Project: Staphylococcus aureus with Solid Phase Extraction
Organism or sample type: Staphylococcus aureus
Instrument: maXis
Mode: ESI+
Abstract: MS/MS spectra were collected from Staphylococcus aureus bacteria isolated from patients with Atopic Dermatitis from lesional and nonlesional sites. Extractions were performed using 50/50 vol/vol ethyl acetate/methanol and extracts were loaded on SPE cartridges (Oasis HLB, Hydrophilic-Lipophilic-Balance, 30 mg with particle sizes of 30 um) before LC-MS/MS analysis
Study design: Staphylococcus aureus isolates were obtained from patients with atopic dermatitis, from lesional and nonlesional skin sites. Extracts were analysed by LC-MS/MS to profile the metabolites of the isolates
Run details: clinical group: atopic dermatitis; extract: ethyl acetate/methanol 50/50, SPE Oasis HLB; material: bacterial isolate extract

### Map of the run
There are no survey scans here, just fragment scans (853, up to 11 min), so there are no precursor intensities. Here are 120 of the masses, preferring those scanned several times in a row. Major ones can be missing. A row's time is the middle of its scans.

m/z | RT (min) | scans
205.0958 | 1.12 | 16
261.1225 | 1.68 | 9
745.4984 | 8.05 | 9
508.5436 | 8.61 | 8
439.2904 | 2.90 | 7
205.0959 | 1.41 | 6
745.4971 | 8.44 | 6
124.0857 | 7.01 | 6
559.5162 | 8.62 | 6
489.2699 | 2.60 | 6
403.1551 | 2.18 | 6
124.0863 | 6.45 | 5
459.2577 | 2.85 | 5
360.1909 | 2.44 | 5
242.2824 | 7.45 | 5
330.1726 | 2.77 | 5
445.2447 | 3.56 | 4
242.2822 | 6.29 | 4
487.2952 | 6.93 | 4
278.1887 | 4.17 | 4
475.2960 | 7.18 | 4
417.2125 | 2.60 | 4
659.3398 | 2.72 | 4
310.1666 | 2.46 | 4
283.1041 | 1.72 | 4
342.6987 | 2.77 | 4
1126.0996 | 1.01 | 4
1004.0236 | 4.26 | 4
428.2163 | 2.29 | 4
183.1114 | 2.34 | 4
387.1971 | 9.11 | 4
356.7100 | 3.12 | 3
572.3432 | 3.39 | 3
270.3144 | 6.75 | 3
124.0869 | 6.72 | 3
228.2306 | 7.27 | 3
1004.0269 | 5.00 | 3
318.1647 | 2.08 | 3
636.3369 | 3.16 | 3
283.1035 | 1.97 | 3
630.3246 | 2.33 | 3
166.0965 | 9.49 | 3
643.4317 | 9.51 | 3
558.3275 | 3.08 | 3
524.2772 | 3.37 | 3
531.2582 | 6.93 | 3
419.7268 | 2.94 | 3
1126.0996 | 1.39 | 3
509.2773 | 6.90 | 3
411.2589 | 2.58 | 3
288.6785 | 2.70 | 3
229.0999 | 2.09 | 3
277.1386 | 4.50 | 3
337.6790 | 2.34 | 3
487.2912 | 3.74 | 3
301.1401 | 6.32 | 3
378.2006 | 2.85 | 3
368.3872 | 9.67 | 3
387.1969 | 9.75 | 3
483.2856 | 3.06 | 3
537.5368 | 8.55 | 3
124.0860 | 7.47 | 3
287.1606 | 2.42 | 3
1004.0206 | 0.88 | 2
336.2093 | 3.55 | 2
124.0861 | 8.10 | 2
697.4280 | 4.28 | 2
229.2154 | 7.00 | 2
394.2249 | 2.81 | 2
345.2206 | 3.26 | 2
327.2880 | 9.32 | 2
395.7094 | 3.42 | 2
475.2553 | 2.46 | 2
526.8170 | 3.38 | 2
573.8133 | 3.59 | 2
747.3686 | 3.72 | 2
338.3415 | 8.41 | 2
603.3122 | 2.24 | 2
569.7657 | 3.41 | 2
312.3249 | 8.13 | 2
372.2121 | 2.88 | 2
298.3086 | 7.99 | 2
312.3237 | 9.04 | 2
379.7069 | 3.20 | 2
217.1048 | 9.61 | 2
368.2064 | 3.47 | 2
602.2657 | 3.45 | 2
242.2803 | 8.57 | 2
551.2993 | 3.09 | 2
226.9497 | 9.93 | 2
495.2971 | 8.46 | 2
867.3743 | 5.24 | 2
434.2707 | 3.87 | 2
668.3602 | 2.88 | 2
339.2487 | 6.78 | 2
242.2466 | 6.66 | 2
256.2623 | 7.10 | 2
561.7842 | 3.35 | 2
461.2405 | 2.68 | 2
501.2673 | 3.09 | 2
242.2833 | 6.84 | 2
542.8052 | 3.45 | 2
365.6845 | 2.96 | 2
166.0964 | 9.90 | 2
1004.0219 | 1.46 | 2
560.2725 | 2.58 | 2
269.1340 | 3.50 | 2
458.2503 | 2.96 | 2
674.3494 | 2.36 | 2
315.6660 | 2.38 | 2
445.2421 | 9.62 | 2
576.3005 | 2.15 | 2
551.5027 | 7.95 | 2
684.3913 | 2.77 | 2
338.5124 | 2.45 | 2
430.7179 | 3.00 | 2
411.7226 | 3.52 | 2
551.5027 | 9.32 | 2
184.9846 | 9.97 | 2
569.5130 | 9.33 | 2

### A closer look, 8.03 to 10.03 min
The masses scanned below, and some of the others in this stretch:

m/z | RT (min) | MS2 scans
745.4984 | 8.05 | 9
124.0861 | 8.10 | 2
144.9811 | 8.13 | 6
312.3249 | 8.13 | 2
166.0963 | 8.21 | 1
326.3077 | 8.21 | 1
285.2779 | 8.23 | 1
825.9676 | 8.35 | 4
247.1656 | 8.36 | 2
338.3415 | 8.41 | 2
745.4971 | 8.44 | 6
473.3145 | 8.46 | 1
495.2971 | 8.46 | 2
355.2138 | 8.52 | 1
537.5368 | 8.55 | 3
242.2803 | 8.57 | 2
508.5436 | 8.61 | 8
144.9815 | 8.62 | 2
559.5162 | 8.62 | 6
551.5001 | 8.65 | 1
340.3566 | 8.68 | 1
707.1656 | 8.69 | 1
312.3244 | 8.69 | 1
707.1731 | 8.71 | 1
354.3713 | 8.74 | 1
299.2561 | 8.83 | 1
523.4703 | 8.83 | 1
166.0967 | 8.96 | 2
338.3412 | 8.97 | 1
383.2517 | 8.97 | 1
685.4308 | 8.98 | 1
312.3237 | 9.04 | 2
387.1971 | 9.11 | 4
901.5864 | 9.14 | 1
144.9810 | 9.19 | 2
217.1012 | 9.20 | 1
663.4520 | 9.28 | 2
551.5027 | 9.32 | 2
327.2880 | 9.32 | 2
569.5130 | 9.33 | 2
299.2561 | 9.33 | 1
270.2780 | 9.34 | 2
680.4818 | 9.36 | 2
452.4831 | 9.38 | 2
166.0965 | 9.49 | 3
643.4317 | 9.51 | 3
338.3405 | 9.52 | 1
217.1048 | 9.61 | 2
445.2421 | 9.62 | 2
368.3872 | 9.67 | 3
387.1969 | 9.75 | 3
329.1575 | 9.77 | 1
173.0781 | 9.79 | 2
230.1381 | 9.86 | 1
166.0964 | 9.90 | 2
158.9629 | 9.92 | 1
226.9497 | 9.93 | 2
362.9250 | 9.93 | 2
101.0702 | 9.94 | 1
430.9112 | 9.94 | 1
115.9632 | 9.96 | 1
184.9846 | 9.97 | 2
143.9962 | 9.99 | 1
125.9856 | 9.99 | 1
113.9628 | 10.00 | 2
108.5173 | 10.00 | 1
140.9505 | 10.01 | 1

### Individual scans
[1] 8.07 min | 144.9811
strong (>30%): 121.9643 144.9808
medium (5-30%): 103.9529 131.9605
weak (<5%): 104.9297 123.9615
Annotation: Reads as inorganic or metal-containing ion.

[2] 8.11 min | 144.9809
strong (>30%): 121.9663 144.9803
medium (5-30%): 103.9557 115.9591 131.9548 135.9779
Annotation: Reads as inorganic or metal-containing ion.

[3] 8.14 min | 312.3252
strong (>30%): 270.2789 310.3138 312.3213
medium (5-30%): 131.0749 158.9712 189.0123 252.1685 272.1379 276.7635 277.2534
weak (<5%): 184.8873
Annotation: Ion formula C20H42NO+; adduct and structure open. This scan alone may not settle the call.

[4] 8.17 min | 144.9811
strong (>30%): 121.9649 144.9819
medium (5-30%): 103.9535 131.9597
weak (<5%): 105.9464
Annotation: Reads as inorganic or metal-containing ion.

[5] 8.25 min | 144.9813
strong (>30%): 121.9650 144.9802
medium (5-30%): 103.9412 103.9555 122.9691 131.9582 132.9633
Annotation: Reads as inorganic or metal-containing ion.

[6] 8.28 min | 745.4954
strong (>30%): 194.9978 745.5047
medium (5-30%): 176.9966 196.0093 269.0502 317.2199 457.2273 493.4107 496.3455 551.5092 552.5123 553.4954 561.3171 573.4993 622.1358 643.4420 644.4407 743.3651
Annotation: Best ion formula, uncertain: C38H75NaO10P+.
Fragment ions: 457.2273: C21H39NaO7P+ | 561.3171: C26H51NaO9P+ | 573.4993: C34H70O4P+ | 745.5047: C38H75NaO10P+ (precursor)

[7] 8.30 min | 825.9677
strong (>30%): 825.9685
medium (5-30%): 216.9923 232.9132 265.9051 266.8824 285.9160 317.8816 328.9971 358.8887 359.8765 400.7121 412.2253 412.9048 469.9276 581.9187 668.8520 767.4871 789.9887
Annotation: Mass differences fit HCl to 789.9887.

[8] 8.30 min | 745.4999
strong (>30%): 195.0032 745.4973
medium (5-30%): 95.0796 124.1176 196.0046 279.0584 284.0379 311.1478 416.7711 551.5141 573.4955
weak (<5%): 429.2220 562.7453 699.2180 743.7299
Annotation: Best ion formula, uncertain: C38H75NaO10P+.
Fragment ions: 429.2220: C18H38O9P+ | 573.4955: C34H70O4P+ | 745.4973: C38H75NaO10P+ (precursor)

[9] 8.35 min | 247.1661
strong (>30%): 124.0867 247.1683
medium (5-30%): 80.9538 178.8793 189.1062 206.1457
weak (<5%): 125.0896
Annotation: Ion formula C12H19N6+; adduct and structure open. This scan alone may not settle the call.
Fragment ions: 124.0867: C6H10N3+ | 247.1683: C12H19N6+ (precursor)

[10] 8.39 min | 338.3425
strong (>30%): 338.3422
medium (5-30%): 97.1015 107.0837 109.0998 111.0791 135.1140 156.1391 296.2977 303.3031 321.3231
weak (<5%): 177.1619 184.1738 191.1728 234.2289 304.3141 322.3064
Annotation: Tentatively the lipid FA 22:1 amide (C22H43NO, [M+H]+).
Fragment ions: 97.1015: C7H13+ | 107.0837: C8H11+ | 109.0998: C8H13+ | 111.0791: C7H11O+ | 156.1391: C9H18NO+ | 177.1619: C13H21+ | 303.3031: C22H39+ (H2O + NH3 lost) | 322.3064: C21H40NO+ (CH4 lost) | 338.3422: C22H44NO+ (precursor)

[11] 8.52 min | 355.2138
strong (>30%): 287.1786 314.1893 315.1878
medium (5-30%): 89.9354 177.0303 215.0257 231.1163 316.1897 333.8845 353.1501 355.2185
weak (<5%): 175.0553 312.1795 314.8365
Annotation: Ranked ion formulas (unconfirmed): C25H27N2+ 0.25.

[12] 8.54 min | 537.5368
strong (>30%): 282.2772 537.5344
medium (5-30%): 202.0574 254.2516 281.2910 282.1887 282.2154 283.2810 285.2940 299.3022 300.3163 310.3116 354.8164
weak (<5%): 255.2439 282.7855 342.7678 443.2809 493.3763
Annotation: C34H69N2O2+; most likely C34H68N2O2 as [M+H]+. No structure assigned. This scan alone may not settle the call.
Fragment ions: 255.2439: C15H31N2O+ | 281.2910: C18H37N2+ | 282.2772: C18H36NO+ | 299.3022: C18H39N2O+ | 310.3116: C20H40NO+ | 537.5344: C34H69N2O2+ (precursor)
Chance of each structure for C34H68N2O2 [M+H]+: N-[2-(hexadecanoylamino)ethyl]hexadecanamide, CCCCCCCCCCCCCCCC(=O)NCCNC(=O)CCCCCCCCCCCCCCC: 0.45 | none of these: 0.55

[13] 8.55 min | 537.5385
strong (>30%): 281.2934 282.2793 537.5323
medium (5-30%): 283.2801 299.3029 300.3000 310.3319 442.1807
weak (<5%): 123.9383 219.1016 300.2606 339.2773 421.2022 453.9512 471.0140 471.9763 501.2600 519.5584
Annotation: [M+H]+ of C34H68N2O2; a weak lead is N-[2-(hexadecanoylamino)ethyl]hexadecanamide, CCCCCCCCCCCCCCCC(=O)NCCNC(=O)CCCCCCCCCCCCCCC or something close to it. Likely class: Fatty Acyls.
Fragment ions: 281.2934: C18H37N2+ | 282.2793: C18H36NO+ | 299.3029: C18H39N2O+ | 537.5323: C34H69N2O2+ (precursor)

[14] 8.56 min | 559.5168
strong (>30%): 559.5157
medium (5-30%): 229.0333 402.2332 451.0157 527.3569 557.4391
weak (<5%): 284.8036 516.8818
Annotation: Elutes with scan 13, and the two masses fit one molecule, C34H68N2O2, as [M+H]+ there and [M+Na]+ here. That would make the ion C34H68N2NaO2+.

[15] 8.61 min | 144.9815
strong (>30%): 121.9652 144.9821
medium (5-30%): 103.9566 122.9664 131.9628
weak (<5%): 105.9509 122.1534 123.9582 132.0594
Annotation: Reads as inorganic or metal-containing ion.

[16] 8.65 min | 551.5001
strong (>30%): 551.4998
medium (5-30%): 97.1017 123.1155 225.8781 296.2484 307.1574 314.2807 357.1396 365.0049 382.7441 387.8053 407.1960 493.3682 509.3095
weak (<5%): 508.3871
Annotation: Best ion formula, uncertain: C35H67O4+. This scan alone may not settle the call.

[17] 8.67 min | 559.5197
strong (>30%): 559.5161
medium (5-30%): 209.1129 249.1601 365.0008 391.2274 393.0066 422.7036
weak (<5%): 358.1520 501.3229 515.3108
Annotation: Comes out with scan 13, and the two masses fit one molecule, C34H68N2O2, as [M+H]+ there and [M+Na]+ here. The ion is then C34H68N2NaO2+.

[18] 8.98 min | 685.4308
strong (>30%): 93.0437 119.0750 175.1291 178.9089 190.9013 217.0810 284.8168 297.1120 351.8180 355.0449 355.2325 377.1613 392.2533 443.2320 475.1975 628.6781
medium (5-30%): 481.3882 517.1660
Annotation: Best ion formula, uncertain: C42H63NaO4P+. Another ion of the same compound would help confirm this. Much of the strong signal is not assigned to this ion.

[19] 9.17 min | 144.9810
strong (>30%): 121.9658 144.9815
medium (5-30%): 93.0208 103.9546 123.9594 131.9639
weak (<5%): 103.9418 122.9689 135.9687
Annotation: Reads as inorganic or metal-containing ion.

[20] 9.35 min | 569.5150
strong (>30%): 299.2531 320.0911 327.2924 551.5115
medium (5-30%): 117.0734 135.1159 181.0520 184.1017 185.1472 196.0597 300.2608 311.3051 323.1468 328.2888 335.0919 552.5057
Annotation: Best ion formula, uncertain: C35H69O5+. Much of the strong signal is not assigned to this ion.

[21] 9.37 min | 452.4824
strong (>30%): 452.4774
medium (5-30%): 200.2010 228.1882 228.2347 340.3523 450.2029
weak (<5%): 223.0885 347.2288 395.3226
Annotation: Best ion formula, uncertain: C30H62NO+. This scan alone may not settle the call.

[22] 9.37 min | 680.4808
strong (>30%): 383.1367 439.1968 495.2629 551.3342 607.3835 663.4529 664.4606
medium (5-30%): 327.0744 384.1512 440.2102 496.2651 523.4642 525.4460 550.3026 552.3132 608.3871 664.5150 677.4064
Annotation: Likely Tris(2,4-di-tert-butylphenyl)phosphate, CC(C)(C)c1ccc(OP(=O)(Oc2ccc(C(C)(C)C)cc2C(C)(C)C)Oc2ccc(C(C)(C)C)cc2C(C)(C)C)c(C(C)(C)C)c1 (C42H63O4P, [M+NH4]+).
Fragment ions: 327.0744: C18H16O4P+ | 383.1367: C22H24O4P+ | 439.1968: C26H32O4P+ | 495.2629: C30H40O4P+ | 607.3835: C38H56O4P+ (C4H11N lost) | 663.4529: C42H64O4P+ (NH3 lost)
Chance of each structure for C42H63O4P [M+NH4]+: Tris(2,4-di-tert-butylphenyl)phosphate, CC(C)(C)c1ccc(OP(=O)(Oc2ccc(C(C)(C)C)cc2C(C)(C)C)Oc2ccc(C(C)(C)C)cc2C(C)(C)C)c(C(C)(C)C)c1: 0.79 | none of these: 0.21

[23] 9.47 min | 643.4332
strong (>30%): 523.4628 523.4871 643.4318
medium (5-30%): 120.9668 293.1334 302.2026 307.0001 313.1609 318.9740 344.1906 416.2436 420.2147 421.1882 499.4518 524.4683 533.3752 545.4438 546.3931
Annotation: Tentatively the lipid PA 30:0 (C33H65O8P, [M+Na]+).

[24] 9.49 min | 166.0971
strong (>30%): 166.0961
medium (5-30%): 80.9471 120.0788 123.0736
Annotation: Best ion formula, uncertain: C8H12N3O+. This scan alone may not settle the call.

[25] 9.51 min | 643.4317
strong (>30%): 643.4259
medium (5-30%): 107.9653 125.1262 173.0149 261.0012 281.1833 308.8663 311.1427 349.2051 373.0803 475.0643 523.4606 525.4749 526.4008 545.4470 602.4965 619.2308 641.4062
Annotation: Best ion formula, uncertain: C35H64O8P+.

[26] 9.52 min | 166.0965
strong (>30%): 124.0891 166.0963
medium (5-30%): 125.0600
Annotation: Ion formula C8H12N3O+; adduct and structure open. This scan alone may not settle the call.

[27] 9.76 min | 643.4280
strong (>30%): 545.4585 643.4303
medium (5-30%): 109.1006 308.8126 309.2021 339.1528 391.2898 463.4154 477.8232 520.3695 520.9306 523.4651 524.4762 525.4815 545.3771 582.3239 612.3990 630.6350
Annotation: Best ion formula, uncertain: C33H65NaO8P+.

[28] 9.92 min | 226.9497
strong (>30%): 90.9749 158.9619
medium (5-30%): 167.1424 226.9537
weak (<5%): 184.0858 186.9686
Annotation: Reads as salt cluster ion. This scan alone may not settle the call.

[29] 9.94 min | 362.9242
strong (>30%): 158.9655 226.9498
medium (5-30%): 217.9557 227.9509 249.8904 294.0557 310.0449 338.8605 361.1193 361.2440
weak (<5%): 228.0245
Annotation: Reads as salt cluster ion.

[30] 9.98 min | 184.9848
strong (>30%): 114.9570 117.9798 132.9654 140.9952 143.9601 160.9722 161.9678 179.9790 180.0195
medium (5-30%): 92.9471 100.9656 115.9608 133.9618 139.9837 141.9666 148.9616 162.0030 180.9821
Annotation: Reads as inorganic or metal-containing ion. This scan alone may not settle the call.

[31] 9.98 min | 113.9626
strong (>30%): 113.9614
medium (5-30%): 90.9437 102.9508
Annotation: Probably not a sample metabolite as such: iron adduct ion, FeC2H4NO+. This scan alone may not settle the call.

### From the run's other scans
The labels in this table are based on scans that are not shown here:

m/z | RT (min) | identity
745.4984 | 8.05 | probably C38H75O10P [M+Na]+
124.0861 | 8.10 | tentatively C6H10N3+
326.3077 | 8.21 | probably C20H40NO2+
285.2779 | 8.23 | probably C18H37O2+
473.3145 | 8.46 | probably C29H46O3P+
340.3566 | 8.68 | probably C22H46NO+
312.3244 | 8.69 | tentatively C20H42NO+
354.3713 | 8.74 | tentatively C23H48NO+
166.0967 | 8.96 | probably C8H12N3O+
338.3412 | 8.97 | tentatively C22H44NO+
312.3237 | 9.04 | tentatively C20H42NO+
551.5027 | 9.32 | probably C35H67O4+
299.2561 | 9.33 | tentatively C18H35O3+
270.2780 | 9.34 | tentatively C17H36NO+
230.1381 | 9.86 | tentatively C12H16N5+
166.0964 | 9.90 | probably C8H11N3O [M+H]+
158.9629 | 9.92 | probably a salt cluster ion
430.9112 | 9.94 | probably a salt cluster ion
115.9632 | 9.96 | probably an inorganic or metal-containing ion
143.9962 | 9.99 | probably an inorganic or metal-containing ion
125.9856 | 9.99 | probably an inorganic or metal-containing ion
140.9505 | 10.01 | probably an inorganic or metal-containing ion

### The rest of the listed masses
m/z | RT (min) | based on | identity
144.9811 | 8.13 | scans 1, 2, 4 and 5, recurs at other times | probably an inorganic or metal-containing ion (perhaps background, or a peak's tail)
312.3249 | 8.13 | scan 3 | probably C20H42NO+
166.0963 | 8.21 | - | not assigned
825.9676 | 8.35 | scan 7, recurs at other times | not assigned (perhaps background, or a peak's tail)
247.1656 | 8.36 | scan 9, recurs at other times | probably C12H19N6+ (perhaps background, or a peak's tail)
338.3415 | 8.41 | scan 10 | tentatively FA 22:1 amide, C22H43NO [M+H]+, usually a lab contaminant
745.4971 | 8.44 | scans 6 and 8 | tentatively C38H75NaO10P+
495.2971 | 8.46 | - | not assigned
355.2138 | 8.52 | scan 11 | not assigned
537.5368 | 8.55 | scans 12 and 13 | tentatively N-[2-(hexadecanoylamino)ethyl]hexadecanamide or an isomer, C34H68N2O2 [M+H]+, usually a lab contaminant
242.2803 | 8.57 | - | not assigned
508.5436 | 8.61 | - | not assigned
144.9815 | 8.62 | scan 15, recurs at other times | probably an inorganic or metal-containing ion (perhaps background, or a peak's tail)
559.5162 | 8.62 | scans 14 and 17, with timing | probably [M+Na]+ of the molecule that gives 537.5368 (tentatively N-[2-(hexadecanoylamino)ethyl]hexadecanamide or an isomer), usually a lab contaminant
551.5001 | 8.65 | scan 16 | tentatively C35H67O4+
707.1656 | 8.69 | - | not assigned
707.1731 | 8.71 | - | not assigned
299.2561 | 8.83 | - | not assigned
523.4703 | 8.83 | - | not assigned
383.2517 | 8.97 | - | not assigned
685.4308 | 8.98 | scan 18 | tentatively C42H63NaO4P+ (the spectrum may be mixed)
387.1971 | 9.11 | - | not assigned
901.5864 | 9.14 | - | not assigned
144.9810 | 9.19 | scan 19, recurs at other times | probably an inorganic or metal-containing ion (perhaps background, or a peak's tail)
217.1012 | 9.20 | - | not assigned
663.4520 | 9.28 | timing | probably [M+H]+ of the molecule that gives 680.4818 (likely Tris(2,4-di-tert-butylphenyl)phosphate), usually a lab contaminant
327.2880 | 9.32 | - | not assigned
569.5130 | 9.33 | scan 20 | tentatively C35H69O5+ (the spectrum may be mixed)
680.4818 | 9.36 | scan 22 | likely Tris(2,4-di-tert-butylphenyl)phosphate, C42H63O4P [M+NH4]+, usually a lab contaminant
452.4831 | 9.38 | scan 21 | tentatively C30H62NO+
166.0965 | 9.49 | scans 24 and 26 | tentatively C8H12N3O+
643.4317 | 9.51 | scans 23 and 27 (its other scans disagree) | tentatively PA 30:0, C33H65O8P [M+Na]+
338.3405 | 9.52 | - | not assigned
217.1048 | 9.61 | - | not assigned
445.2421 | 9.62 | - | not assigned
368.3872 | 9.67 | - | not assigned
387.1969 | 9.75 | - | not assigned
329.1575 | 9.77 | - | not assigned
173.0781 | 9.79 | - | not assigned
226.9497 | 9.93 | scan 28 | probably a salt cluster ion
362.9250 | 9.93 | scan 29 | probably a salt cluster ion
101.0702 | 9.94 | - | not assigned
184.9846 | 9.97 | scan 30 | probably an inorganic or metal-containing ion
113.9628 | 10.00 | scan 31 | probably an iron adduct ion
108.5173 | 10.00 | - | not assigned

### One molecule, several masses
- At 8.55 min, 2 masses probably come from one molecule, tentatively N-[2-(hexadecanoylamino)ethyl]hexadecanamide or an isomer (C34H68N2O2), usually a lab contaminant: 537.5368 [M+H]+ and 559.5162 [M+Na]+.
- At 9.36 min, 2 masses probably come from one molecule, likely Tris(2,4-di-tert-butylphenyl)phosphate (C42H63O4P), usually a lab contaminant: 680.4818 [M+NH4]+ and 663.4520 [M+H]+.